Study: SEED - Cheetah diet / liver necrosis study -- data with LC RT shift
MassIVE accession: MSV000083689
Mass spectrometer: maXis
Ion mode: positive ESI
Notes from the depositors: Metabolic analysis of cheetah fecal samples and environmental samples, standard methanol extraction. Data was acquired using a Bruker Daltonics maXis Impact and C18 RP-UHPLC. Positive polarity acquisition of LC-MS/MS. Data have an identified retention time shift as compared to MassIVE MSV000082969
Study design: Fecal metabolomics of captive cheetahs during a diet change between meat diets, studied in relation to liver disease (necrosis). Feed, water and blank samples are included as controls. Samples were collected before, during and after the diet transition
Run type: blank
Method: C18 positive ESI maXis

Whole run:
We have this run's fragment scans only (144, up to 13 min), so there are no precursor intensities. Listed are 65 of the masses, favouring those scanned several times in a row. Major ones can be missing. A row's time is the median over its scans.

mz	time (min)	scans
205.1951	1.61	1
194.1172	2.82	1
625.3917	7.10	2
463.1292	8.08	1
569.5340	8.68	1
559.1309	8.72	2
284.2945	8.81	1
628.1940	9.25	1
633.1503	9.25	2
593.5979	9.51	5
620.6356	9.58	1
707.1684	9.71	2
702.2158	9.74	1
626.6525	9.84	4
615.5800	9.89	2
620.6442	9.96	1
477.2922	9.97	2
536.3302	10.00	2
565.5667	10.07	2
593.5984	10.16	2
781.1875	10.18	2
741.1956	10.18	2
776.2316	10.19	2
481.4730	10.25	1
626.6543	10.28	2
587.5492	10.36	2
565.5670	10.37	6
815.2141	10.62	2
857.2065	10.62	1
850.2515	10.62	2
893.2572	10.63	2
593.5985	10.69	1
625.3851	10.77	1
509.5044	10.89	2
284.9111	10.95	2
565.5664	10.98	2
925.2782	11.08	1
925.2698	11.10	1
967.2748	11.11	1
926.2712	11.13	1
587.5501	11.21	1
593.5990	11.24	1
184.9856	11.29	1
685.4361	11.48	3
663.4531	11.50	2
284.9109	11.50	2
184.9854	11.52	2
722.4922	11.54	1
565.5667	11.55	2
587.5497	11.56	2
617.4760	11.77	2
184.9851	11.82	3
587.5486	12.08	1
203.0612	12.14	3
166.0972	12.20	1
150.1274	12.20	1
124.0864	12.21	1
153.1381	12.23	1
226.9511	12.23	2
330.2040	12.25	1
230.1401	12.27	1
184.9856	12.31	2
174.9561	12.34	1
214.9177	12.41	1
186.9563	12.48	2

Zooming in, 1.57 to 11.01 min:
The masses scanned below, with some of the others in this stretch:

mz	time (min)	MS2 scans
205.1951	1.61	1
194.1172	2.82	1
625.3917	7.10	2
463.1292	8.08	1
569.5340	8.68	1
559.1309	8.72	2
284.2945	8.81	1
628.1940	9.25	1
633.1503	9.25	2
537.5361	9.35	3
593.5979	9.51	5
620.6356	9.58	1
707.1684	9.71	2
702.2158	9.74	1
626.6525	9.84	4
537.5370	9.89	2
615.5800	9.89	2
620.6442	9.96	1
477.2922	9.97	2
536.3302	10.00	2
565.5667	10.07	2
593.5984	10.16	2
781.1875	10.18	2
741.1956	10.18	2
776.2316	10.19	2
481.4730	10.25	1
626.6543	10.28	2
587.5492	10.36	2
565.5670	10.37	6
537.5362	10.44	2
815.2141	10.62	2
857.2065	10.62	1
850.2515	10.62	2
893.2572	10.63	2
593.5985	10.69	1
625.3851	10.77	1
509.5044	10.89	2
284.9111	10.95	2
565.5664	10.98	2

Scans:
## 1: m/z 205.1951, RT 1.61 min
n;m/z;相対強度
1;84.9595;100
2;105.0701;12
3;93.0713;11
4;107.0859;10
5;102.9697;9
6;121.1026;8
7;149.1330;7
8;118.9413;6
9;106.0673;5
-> Best ion formula, uncertain: C15H25+. Some main peaks are unassigned, so the spectrum may be mixed.

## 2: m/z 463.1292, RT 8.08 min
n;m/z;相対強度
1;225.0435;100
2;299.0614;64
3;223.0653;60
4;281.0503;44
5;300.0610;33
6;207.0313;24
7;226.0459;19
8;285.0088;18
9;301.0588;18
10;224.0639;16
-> No confident formula. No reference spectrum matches.

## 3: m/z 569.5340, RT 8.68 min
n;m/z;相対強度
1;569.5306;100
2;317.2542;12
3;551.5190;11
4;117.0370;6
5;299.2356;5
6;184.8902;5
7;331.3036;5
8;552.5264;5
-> Reads as inorganic or metal-containing ion. This scan alone may not settle the call.

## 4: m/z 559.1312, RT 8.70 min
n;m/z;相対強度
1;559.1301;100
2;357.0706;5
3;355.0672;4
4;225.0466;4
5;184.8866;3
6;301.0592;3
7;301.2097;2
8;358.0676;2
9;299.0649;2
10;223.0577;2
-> Reads as siloxane background ion.

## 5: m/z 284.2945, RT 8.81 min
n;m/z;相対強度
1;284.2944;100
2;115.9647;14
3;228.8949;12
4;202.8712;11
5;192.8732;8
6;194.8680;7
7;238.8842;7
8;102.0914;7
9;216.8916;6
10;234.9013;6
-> Best ion formula, uncertain: C18H38NO+.

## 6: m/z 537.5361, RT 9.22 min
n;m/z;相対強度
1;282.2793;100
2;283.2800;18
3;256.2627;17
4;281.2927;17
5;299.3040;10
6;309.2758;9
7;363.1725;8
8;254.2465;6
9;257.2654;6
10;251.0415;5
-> Tentatively N-[2-(hexadecanoylamino)ethyl]hexadecanamide, CCCCCCCCCCCCCCCC(=O)NCCNC(=O)CCCCCCCCCCCCCCC or a related isomer (C34H68N2O2, [M+H]+). Class: Fatty Acyls. This scan alone may not settle the call.
Peak assignments:
- m/z 256.2627 C16H34NO+
- m/z 282.2793 C18H36NO+

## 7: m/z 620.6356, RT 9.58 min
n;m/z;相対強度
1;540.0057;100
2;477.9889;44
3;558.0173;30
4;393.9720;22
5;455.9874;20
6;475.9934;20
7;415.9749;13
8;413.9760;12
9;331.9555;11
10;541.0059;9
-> Reads as inorganic or metal-containing ion.

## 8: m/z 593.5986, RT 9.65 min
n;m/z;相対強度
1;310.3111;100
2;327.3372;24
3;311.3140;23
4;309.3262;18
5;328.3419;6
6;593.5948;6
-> Likely CCCCCCCCCCCCCCCCCC(=O)NCCNC(=O)CCCCCCCCCCCCCCCCC or a close isomer (C38H76N2O2, [M+H]+). Class: Fatty Acyls.
Peak assignments:
- m/z 309.3262 C20H41N2+
- m/z 310.3111 C20H40NO+
- m/z 327.3372 C20H43N2O+
- m/z 593.5948 C38H77N2O2+ precursor

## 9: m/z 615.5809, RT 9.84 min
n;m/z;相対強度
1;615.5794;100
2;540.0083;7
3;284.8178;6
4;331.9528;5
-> Ion formula C38H76N2NaO2+; adduct and structure open. Another ion of the same compound would help confirm this.

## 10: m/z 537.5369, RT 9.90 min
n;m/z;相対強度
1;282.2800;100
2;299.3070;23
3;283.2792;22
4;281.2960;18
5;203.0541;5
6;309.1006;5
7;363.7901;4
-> Tentatively N-[2-(hexadecanoylamino)ethyl]hexadecanamide, CCCCCCCCCCCCCCCC(=O)NCCNC(=O)CCCCCCCCCCCCCCC or a related isomer (C34H68N2O2, [M+H]+). Class: Fatty Acyls.
Peak assignments:
- m/z 281.2960 C18H37N2+
- m/z 282.2800 C18H36NO+
- m/z 299.3070 C18H39N2O+

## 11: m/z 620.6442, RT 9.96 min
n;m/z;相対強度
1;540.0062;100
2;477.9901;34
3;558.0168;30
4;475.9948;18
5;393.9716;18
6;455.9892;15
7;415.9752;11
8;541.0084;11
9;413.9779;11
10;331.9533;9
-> Reads as inorganic or metal-containing ion. This scan alone may not settle the call.

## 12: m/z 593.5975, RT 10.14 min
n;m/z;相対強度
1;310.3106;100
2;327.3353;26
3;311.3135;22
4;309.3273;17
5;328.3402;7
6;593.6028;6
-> Best ion formula, uncertain: C38H77N2O2+. This spectrum alone may not be enough to confirm it.
Peak assignments:
- m/z 309.3273 C20H41N2+
- m/z 310.3106 C20H40NO+
- m/z 593.6028 C38H77N2O2+ precursor
Possible structures for C38H76N2O2 [M+H]+ (probability):
- 0.52 CCCCCCCCCCCCCCCCCC(=O)NCCNC(=O)CCCCCCCCCCCCCCCCC
- 0.03 N-(2-aminoethyl)-N-octadecanoyloctadecanamide, CCCCCCCCCCCCCCCCCC(=O)N(CCN)C(=O)CCCCCCCCCCCCCCCCC
- 0.45 none of these

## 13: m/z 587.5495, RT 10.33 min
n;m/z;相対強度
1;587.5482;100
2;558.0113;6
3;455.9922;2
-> Ion formula C36H72N2NaO2+; adduct and structure open. Another ion of the same compound would help confirm this.

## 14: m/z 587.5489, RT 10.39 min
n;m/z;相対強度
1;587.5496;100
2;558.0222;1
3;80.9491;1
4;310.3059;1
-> Ion formula C36H72N2NaO2+; adduct and structure open. Another ion of the same compound would help confirm this.

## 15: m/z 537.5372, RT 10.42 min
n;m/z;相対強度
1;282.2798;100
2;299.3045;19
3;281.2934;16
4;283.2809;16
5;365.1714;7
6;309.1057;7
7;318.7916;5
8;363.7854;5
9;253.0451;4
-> Tentatively N-[2-(hexadecanoylamino)ethyl]hexadecanamide, CCCCCCCCCCCCCCCC(=O)NCCNC(=O)CCCCCCCCCCCCCCC or a related isomer (C34H68N2O2, [M+H]+). This scan alone may not settle the call.
Peak assignments:
- m/z 282.2798 C18H36NO+
- m/z 299.3045 C18H39N2O+

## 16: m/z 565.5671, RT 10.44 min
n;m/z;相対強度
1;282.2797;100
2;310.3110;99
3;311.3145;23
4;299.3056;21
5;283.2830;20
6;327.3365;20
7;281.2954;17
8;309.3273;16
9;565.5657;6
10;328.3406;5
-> Likely N-[2-(hexadecanoylamino)ethyl]octadecanamide, CCCCCCCCCCCCCCCCCC(=O)NCCNC(=O)CCCCCCCCCCCCCCC or a close isomer (C36H72N2O2, [M+H]+). Class: Fatty Acyls.
Peak assignments:
- m/z 281.2954 C18H37N2+
- m/z 282.2797 C18H36NO+
- m/z 299.3056 C18H39N2O+
- m/z 309.3273 C20H41N2+
- m/z 310.3110 C20H40NO+
- m/z 327.3365 C20H43N2O+
- m/z 565.5657 C36H73N2O2+ precursor

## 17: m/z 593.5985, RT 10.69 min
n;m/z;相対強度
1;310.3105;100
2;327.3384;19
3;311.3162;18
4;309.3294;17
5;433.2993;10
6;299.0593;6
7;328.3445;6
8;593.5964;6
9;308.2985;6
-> Likely CCCCCCCCCCCCCCCCCC(=O)NCCNC(=O)CCCCCCCCCCCCCCCCC or a close isomer (C38H76N2O2, [M+H]+). Class: Fatty Acyls.
Peak assignments:
- m/z 310.3105 C20H40NO+
- m/z 327.3384 C20H43N2O+
- m/z 593.5964 C38H77N2O2+ precursor

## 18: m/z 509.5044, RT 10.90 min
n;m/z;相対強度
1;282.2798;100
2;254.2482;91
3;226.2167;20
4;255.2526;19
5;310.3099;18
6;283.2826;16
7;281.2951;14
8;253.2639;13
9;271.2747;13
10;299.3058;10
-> Tentatively N-[2-(tetradecanoylamino)ethyl]hexadecanamide, CCCCCCCCCCCCCCCC(=O)NCCNC(=O)CCCCCCCCCCCCC or a related isomer (C32H64N2O2, [M+H]+). Class: Fatty Acyls.
Peak assignments:
- m/z 226.2167 C14H28NO+
- m/z 253.2639 C16H33N2+
- m/z 254.2482 C16H32NO+
- m/z 271.2747 C16H35N2O+
- m/z 281.2951 C18H37N2+
- m/z 282.2798 C18H36NO+
- m/z 299.3058 C18H39N2O+
- m/z 310.3099 C20H40NO+

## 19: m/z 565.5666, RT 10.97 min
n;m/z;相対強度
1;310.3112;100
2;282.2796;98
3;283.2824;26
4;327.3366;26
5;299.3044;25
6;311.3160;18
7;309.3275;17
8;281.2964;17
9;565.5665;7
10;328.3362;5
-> Likely N-[2-(hexadecanoylamino)ethyl]octadecanamide, CCCCCCCCCCCCCCCCCC(=O)NCCNC(=O)CCCCCCCCCCCCCCC or a close isomer (C36H72N2O2, [M+H]+). Class: Fatty Acyls.
Peak assignments:
- m/z 281.2964 C18H37N2+
- m/z 282.2796 C18H36NO+
- m/z 299.3044 C18H39N2O+
- m/z 309.3275 C20H41N2+
- m/z 310.3112 C20H40NO+
- m/z 327.3366 C20H43N2O+
- m/z 565.5665 C36H73N2O2+ precursor

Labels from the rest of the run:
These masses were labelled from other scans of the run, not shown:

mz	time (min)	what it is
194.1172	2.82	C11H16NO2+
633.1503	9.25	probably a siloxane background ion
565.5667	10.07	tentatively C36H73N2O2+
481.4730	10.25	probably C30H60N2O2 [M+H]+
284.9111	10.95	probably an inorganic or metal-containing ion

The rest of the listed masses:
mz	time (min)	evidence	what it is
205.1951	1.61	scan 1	tentatively C15H25+ (the spectrum may be mixed)
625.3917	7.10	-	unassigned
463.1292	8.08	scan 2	unassigned
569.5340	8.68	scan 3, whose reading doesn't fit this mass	unassigned
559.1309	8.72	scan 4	probably a siloxane background ion
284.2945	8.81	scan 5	tentatively C18H38NO+
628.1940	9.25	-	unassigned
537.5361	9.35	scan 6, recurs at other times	tentatively N-[2-(hexadecanoylamino)ethyl]hexadecanamide or an isomer, C34H68N2O2 [M+H]+, usually a lab contaminant (perhaps background, or a peak's tail)
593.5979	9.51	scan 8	likely CCCCCCCCCCCCCCCCCC(=O)NCCNC(=O)CCCCCCCCCCCCCCCCC or an isomer, C38H76N2O2 [M+H]+, usually a lab contaminant
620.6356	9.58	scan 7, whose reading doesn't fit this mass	unassigned
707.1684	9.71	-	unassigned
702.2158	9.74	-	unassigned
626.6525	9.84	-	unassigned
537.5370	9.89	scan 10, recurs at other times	tentatively N-[2-(hexadecanoylamino)ethyl]hexadecanamide or an isomer, C34H68N2O2 [M+H]+, usually a lab contaminant (perhaps background, or a peak's tail)
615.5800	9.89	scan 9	probably C38H76N2NaO2+
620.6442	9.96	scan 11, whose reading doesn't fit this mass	unassigned
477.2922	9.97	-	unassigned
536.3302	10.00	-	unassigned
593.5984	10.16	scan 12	tentatively C38H77N2O2+
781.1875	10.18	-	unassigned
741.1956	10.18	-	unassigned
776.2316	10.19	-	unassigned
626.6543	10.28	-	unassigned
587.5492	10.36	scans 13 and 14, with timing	probably [M+Na]+ of the molecule that gives 565.5670 (likely N-[2-(hexadecanoylamino)ethyl]octadecanamide or an isomer), usually a lab contaminant
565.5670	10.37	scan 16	likely N-[2-(hexadecanoylamino)ethyl]octadecanamide or an isomer, C36H72N2O2 [M+H]+, usually a lab contaminant
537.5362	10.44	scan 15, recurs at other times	tentatively N-[2-(hexadecanoylamino)ethyl]hexadecanamide or an isomer, C34H68N2O2 [M+H]+, usually a lab contaminant (perhaps background, or a peak's tail)
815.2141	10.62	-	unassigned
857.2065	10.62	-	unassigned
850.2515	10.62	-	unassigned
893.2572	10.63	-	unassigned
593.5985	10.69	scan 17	likely CCCCCCCCCCCCCCCCCC(=O)NCCNC(=O)CCCCCCCCCCCCCCCCC or an isomer, C38H76N2O2 [M+H]+, usually a lab contaminant
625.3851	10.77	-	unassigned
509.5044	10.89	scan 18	tentatively N-[2-(tetradecanoylamino)ethyl]hexadecanamide or an isomer, C32H64N2O2 [M+H]+, usually a lab contaminant
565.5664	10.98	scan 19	likely N-[2-(hexadecanoylamino)ethyl]octadecanamide or an isomer, C36H72N2O2 [M+H]+, usually a lab contaminant

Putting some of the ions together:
- At 10.37 min, 2 masses probably come from one molecule, likely N-[2-(hexadecanoylamino)ethyl]octadecanamide or an isomer (C36H72N2O2), usually a lab contaminant: 565.5670 [M+H]+ and 587.5492 [M+Na]+.